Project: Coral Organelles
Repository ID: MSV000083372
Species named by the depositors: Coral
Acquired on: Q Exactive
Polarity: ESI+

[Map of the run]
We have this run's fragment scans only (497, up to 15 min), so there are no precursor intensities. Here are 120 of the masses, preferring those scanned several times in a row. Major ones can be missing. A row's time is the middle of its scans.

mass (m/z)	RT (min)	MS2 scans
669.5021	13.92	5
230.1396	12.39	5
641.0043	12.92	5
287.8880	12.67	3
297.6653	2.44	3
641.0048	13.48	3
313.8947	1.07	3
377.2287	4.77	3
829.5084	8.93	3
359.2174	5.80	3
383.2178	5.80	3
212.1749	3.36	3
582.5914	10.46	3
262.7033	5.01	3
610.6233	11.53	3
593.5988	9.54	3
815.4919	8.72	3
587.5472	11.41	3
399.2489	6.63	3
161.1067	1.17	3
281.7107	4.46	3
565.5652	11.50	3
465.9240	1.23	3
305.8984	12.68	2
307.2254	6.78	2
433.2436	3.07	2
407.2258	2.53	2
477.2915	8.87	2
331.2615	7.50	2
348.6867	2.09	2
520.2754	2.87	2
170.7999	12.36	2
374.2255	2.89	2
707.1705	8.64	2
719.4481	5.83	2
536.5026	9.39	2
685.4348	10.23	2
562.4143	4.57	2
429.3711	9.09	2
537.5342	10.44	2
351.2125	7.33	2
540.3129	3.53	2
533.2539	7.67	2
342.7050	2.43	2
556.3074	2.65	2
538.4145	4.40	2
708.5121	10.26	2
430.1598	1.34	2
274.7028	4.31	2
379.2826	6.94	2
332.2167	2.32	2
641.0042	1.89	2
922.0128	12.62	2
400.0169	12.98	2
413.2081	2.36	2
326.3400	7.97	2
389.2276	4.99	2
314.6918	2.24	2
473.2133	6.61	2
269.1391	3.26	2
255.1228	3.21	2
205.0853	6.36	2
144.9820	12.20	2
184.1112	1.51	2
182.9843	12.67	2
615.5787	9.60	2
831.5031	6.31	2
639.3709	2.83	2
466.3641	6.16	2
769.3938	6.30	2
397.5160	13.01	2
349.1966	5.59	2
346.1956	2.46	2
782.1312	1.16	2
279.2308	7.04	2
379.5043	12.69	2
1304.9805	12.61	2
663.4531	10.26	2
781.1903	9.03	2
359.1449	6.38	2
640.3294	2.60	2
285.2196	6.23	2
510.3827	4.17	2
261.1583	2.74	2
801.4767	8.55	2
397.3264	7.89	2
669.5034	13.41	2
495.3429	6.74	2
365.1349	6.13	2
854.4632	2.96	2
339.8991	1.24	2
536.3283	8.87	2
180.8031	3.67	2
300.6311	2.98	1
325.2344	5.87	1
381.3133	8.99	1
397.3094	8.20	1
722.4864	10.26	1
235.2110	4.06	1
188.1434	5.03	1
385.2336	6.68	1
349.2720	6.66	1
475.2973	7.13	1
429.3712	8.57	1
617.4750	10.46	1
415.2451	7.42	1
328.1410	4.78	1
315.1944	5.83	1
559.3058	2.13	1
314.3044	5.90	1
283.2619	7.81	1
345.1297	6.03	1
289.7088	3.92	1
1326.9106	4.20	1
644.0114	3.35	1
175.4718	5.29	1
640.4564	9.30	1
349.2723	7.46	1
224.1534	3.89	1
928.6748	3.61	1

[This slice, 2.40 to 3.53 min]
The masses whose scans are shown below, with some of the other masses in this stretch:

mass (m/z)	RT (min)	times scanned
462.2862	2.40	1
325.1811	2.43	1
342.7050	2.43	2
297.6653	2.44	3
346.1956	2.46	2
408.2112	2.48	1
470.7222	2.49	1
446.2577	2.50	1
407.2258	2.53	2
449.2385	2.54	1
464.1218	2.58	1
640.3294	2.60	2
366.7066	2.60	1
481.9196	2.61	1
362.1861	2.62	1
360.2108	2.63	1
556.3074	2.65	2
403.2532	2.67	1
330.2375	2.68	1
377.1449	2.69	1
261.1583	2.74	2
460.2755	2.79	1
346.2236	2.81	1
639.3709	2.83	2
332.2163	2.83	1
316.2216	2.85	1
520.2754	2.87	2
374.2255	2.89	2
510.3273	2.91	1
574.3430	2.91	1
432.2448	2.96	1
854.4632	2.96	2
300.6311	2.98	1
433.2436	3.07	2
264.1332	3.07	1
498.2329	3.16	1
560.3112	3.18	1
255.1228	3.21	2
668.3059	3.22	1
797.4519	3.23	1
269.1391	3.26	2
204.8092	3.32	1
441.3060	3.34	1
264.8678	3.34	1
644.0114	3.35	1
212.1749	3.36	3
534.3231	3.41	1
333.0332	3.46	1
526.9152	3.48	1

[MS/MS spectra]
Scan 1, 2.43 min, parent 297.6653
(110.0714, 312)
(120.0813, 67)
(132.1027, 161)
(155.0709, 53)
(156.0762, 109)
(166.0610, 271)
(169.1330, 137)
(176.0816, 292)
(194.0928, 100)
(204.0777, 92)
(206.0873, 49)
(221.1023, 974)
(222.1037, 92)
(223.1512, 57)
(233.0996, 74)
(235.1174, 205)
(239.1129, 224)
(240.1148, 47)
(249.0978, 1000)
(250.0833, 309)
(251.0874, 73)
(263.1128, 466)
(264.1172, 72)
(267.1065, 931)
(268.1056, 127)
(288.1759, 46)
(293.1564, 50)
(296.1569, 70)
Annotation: No confident formula. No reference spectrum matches.

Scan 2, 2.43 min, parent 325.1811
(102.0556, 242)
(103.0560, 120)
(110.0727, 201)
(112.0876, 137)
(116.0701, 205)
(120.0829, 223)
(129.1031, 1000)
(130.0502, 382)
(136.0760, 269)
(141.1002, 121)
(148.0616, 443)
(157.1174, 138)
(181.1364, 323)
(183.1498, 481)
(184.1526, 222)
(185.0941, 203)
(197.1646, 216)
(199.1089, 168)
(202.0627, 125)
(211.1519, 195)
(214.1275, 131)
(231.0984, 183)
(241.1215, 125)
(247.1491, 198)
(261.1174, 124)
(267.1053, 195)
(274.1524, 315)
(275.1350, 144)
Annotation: Small ions: 148.0616 C6H6N5+, 136.0760 C8H10NO+, 116.0701 C5H10NO2+, 102.0556 C4H8NO2+. Often a marker: 136.0760 (tyrosine immonium); isomers are possible. No confident formula. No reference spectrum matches.

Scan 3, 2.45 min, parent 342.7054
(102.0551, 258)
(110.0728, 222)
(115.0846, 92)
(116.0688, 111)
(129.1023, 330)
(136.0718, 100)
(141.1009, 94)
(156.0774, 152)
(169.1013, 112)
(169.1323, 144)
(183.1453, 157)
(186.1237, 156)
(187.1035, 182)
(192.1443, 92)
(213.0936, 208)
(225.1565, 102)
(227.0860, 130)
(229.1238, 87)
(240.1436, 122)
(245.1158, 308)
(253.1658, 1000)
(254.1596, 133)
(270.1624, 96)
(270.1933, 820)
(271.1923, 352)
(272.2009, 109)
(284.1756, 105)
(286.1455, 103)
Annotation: Small ions: 129.1023 C6H13N2O+, 102.0551 C4H8NO2+. No confident formula. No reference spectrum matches.

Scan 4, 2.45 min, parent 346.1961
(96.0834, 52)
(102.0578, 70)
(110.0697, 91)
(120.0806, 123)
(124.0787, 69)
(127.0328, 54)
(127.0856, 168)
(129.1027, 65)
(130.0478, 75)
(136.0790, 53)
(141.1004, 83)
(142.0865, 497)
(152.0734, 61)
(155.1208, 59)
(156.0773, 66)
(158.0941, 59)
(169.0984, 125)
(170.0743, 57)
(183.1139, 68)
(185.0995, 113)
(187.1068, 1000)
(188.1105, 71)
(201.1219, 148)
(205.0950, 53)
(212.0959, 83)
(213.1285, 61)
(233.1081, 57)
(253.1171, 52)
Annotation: Small ions: 142.0865 C7H12NO2+, 129.1027 C6H13N2O+, 120.0806 C8H10N+. No confident formula. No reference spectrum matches.

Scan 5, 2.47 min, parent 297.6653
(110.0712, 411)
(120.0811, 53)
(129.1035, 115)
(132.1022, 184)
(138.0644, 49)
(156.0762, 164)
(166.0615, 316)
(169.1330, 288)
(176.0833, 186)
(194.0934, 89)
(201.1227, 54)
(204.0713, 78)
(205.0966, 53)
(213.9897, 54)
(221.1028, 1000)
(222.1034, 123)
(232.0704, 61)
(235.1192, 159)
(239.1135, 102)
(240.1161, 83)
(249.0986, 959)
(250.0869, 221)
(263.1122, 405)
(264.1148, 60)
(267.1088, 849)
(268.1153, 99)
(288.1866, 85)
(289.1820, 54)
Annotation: No confident formula. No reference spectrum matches.

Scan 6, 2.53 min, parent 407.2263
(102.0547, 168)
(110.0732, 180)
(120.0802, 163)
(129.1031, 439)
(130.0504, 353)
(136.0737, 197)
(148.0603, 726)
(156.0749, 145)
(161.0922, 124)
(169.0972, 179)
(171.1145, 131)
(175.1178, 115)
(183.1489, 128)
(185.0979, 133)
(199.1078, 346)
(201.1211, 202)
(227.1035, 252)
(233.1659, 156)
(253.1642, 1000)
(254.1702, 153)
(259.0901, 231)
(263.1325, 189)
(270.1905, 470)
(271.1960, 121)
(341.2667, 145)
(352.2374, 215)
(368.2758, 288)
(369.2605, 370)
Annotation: Small ions: 169.0972 C8H13N2O2+, 161.0922 C6H13N2O3+, 130.0504 C5H8NO3+, 102.0547 C4H8NO2+. No confident formula. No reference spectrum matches.

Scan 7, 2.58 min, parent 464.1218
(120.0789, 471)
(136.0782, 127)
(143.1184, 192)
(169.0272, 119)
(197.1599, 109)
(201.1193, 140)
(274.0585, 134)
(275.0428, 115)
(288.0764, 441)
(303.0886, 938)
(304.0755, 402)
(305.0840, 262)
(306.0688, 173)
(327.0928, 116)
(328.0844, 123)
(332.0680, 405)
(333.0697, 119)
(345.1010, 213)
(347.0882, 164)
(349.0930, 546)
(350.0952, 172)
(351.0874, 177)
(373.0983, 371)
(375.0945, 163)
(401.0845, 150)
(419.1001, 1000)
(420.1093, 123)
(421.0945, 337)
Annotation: Mass differences fit CH3NO to 419.1001. Small ions: 143.1184 C7H15N2O+. No confident formula. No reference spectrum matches.

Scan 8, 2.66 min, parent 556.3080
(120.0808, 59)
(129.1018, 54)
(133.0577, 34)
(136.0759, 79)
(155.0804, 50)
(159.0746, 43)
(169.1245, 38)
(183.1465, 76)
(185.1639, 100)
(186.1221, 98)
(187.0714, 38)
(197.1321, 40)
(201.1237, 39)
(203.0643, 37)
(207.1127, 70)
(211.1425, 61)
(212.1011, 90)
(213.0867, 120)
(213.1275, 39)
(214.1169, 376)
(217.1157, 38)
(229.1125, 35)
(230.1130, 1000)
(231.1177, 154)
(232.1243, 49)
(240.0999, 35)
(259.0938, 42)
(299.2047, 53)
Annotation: Small ions: 136.0759 C8H10NO+, 120.0808 C8H10N+. No confident formula. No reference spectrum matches.

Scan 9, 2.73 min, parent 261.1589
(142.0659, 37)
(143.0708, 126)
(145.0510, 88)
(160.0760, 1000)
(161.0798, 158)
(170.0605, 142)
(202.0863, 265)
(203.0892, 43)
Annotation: Mass differences fit C3H9N to 202.0863. No confident formula. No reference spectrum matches.

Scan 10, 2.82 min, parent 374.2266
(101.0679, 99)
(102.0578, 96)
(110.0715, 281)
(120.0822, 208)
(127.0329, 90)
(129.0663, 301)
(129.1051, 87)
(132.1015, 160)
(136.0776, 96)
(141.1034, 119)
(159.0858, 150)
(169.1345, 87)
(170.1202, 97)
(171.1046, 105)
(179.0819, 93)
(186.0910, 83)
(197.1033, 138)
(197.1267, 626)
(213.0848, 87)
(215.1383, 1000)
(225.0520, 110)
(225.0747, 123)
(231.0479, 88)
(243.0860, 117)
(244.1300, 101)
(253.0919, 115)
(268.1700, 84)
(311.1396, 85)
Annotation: Small ions: 129.0663 C5H9N2O2+, 110.0715 C5H8N3+. Often a marker: 110.0715 (histidine immonium); isomers are possible. No confident formula. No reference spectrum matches.

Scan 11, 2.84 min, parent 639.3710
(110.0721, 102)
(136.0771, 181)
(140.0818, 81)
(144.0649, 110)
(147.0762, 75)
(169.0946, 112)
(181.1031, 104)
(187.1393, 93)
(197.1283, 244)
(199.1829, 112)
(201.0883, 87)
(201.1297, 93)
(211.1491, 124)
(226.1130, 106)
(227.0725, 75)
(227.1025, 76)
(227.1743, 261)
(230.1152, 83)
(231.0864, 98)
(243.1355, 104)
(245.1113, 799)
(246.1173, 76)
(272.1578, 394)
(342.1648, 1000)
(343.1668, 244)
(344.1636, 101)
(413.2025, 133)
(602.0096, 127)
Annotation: C30H51N6O9+; most likely C30H50N6O9 as [M+H]+. No structure assigned. Likely class: Polypeptides. This scan alone may not settle the call.
Assigned peaks: m/z 110.0721 C5H8N3+; m/z 140.0818 C6H10N3O+; m/z 144.0649 C6H10NO3+; m/z 147.0762 C5H11N2O3+; m/z 197.1283 C10H17N2O2+; m/z 201.0883 C9H9N6+; m/z 211.1491 C16H19+; m/z 227.1025 C10H15N2O4+; m/z 231.0864 C10H15O6+; m/z 243.1355 C12H15N6+; m/z 245.1113 C8H15N5O4+•; m/z 413.2025 C18H29N4O7+

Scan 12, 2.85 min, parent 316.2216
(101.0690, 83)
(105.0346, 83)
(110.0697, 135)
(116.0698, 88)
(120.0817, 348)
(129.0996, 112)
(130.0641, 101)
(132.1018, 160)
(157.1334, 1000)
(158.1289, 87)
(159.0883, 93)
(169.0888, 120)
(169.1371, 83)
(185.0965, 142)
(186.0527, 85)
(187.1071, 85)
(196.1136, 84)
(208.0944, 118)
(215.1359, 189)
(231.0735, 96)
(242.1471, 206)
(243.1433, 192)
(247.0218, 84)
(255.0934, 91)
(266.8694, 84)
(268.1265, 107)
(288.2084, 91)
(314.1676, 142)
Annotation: Small ions: 158.1289 C7H16N3O+, 157.1334 C8H17N2O+, 132.1018 C6H14NO2+. No confident formula. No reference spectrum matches.

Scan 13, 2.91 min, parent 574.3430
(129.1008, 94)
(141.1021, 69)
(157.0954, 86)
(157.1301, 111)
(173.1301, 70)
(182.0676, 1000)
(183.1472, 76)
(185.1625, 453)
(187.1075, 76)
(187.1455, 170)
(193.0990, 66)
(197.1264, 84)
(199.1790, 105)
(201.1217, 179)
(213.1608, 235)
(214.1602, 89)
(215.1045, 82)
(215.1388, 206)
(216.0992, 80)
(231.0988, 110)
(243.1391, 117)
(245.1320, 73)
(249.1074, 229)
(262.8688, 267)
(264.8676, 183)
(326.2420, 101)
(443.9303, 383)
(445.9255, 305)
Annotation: Small ions: 141.1021 C7H13N2O+. No confident formula. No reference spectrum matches.

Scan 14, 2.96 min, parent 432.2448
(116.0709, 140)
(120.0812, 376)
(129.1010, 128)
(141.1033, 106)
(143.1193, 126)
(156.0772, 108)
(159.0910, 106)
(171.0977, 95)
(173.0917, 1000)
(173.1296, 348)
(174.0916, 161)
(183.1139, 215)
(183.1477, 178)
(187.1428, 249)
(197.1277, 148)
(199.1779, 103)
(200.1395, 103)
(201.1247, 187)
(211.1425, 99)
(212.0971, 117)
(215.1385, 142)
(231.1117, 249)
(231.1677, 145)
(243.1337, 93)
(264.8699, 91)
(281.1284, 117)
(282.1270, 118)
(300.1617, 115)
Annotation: Tentative composition C18H34N5O7+. The call may need more than this one scan.
Assigned peaks: m/z 116.0709 C5H10NO2+; m/z 120.0812 C8H10N+; m/z 141.1033 C7H13N2O+; m/z 156.0772 C6H10N3O2+; m/z 159.0910 C10H11N2+; m/z 173.0917 C7H13N2O3+; m/z 173.1296 C8H17N2O2+; m/z 174.0916 C11H12NO+; m/z 183.1139 C9H15N2O2+; m/z 197.1277 C10H17N2O2+; m/z 200.1395 C9H18N3O2+; m/z 215.1385 C10H19N2O3+; m/z 231.1117 C11H13N5O+•; m/z 243.1337 C11H19N2O4+ (loss of C7H15N3O3)

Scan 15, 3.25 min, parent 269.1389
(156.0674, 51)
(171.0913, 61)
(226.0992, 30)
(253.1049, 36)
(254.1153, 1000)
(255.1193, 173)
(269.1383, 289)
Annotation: Tentative composition C15H17N4O+.

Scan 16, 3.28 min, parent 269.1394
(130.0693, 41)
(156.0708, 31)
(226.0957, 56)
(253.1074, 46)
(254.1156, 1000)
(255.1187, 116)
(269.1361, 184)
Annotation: [M+H]+ of C15H16N4O; best candidate, uncertain: CN=C1N(C)C(=O)C(=Cc2c[nH]c3ccccc23)N1C.
Assigned peaks: m/z 254.1156 C14H14N4O+•

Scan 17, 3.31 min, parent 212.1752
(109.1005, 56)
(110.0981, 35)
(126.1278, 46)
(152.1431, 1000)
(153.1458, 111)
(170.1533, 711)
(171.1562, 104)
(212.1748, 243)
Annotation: C11H22N3O+; most likely C11H21N3O as [M+H]+. No structure assigned.
Assigned peaks: m/z 109.1005 C8H13+ (loss of C3H9N3O); m/z 126.1278 C8H16N+ (loss of C3H6N2O); m/z 152.1431 C10H18N+ (loss of CH4N2O); m/z 170.1533 C10H20NO+ (loss of CH2N2); m/z 212.1748 precursor
Ranked candidates for C11H21N3O [M+H]+: 6-epi-monanchorin, CCCCCC1OC2CCC1NC(=N)N2: 0.41; 5-pentyl-9-oxa-2,4-diazabicyclo[4.2.1]non-2-en-3-amine, CCCCCC1N=C(N)NC2CCC1O2: 0.13; not listed: 0.46

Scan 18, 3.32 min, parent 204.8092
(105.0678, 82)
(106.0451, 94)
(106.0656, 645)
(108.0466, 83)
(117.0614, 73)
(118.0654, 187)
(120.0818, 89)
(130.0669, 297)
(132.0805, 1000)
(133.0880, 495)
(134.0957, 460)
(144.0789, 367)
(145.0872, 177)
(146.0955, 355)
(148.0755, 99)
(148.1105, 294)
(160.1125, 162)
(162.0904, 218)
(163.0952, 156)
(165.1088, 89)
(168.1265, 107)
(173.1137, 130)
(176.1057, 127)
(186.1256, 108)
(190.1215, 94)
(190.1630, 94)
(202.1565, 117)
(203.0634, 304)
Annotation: No confident formula. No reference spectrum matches.

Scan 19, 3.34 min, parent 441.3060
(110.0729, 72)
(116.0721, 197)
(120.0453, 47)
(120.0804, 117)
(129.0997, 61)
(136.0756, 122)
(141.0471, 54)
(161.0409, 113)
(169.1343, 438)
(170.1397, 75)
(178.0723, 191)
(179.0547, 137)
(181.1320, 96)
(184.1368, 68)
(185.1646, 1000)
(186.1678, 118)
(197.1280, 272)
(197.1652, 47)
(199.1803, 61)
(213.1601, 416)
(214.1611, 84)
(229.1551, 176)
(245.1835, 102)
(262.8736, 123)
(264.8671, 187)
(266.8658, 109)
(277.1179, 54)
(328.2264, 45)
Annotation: Tentative composition C22H41N4O5+. This scan alone may not settle the call.
Assigned peaks: m/z 120.0453 C7H6NO+; m/z 120.0804 C8H10N+; m/z 136.0756 C8H10NO+; m/z 169.1343 C9H17N2O+; m/z 185.1646 C10H21N2O+; m/z 197.1280 C10H17N2O2+; m/z 197.1652 C11H21N2O+; m/z 199.1803 C11H23N2O+; m/z 213.1601 C11H21N2O2+; m/z 229.1551 C11H21N2O3+; m/z 328.2264 C21H30NO2+

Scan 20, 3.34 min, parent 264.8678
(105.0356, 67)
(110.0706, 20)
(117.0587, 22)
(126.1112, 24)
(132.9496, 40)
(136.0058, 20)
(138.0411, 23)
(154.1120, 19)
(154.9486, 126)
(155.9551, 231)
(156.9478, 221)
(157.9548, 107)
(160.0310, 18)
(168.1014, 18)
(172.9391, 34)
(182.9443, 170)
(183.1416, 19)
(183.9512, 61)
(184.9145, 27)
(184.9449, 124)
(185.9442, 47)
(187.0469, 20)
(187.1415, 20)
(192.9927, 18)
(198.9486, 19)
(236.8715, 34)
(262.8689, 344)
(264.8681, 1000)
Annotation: Reads as inorganic or metal-containing ion.

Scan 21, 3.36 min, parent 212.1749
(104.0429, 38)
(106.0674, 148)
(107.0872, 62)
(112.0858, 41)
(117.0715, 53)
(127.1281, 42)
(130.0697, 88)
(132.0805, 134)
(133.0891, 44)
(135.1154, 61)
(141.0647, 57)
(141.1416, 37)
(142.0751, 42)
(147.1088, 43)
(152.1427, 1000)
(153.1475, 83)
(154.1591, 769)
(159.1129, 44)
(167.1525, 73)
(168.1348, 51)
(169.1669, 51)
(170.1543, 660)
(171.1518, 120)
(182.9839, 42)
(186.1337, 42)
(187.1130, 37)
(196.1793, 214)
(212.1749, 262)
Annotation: C11H22N3O+; most likely C11H21N3O as [M+H]+. No structure assigned. This scan alone may not settle the call.
Assigned peaks: m/z 152.1427 C10H18N+ (loss of CH4N2O); m/z 154.1591 C10H20N+ (loss of CH2N2O); m/z 170.1543 C10H20NO+ (loss of CH2N2); m/z 212.1749 precursor
Ranked candidates for C11H21N3O [M+H]+: 6-epi-monanchorin, CCCCCC1OC2CCC1NC(=N)N2: 0.26; 5-pentyl-9-oxa-2,4-diazabicyclo[4.2.1]non-2-en-3-amine, CCCCCC1N=C(N)NC2CCC1O2: 0.08; not listed: 0.66

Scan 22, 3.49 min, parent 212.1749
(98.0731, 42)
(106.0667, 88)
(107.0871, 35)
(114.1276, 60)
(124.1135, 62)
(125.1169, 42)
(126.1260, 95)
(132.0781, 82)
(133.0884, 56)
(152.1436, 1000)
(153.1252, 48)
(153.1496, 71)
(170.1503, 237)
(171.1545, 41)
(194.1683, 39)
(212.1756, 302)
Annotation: Tentative composition C11H22N3O+. This scan alone may not settle the call.
Assigned peaks: m/z 114.1276 C7H16N+ (loss of C4H6N2O); m/z 152.1436 C10H18N+ (loss of CH4N2O); m/z 212.1756 precursor
Ranked candidates for C11H21N3O [M+H]+: 6-epi-monanchorin, CCCCCC1OC2CCC1NC(=N)N2: 0.26; 5-pentyl-9-oxa-2,4-diazabicyclo[4.2.1]non-2-en-3-amine, CCCCCC1N=C(N)NC2CCC1O2: 0.08; not listed: 0.66

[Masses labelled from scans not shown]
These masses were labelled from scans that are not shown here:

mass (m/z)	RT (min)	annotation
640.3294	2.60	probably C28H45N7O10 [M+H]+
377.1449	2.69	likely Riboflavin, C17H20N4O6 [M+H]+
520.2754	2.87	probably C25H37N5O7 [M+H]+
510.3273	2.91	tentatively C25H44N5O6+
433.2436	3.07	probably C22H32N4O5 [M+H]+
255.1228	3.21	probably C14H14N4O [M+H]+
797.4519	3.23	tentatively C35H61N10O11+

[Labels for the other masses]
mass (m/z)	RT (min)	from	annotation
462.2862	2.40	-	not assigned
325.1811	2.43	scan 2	not assigned
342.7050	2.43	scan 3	not assigned
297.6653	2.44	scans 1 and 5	not assigned
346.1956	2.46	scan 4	not assigned
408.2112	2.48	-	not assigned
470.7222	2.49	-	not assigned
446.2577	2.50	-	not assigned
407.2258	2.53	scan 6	not assigned
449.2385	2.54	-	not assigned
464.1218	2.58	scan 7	not assigned
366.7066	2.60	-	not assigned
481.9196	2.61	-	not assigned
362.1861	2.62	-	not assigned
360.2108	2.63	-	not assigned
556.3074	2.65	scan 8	not assigned
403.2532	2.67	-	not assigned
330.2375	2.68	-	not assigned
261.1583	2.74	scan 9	not assigned
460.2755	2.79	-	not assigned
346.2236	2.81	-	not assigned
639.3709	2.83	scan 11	probably C30H50N6O9 [M+H]+
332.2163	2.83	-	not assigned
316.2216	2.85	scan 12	not assigned
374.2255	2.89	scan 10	not assigned
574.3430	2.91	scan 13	not assigned
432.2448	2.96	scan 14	tentatively C18H34N5O7+
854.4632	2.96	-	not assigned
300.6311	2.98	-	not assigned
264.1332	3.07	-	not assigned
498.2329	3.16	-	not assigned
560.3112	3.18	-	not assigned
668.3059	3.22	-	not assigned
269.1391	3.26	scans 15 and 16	tentatively CN=C1N(C)C(=O)C(=Cc2c[nH]c3ccccc23)N1C, C15H16N4O [M+H]+
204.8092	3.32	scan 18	not assigned
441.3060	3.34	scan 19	tentatively C22H41N4O5+
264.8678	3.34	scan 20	probably an inorganic or metal-containing ion
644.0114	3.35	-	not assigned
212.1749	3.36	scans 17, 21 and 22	probably C11H21N3O [M+H]+
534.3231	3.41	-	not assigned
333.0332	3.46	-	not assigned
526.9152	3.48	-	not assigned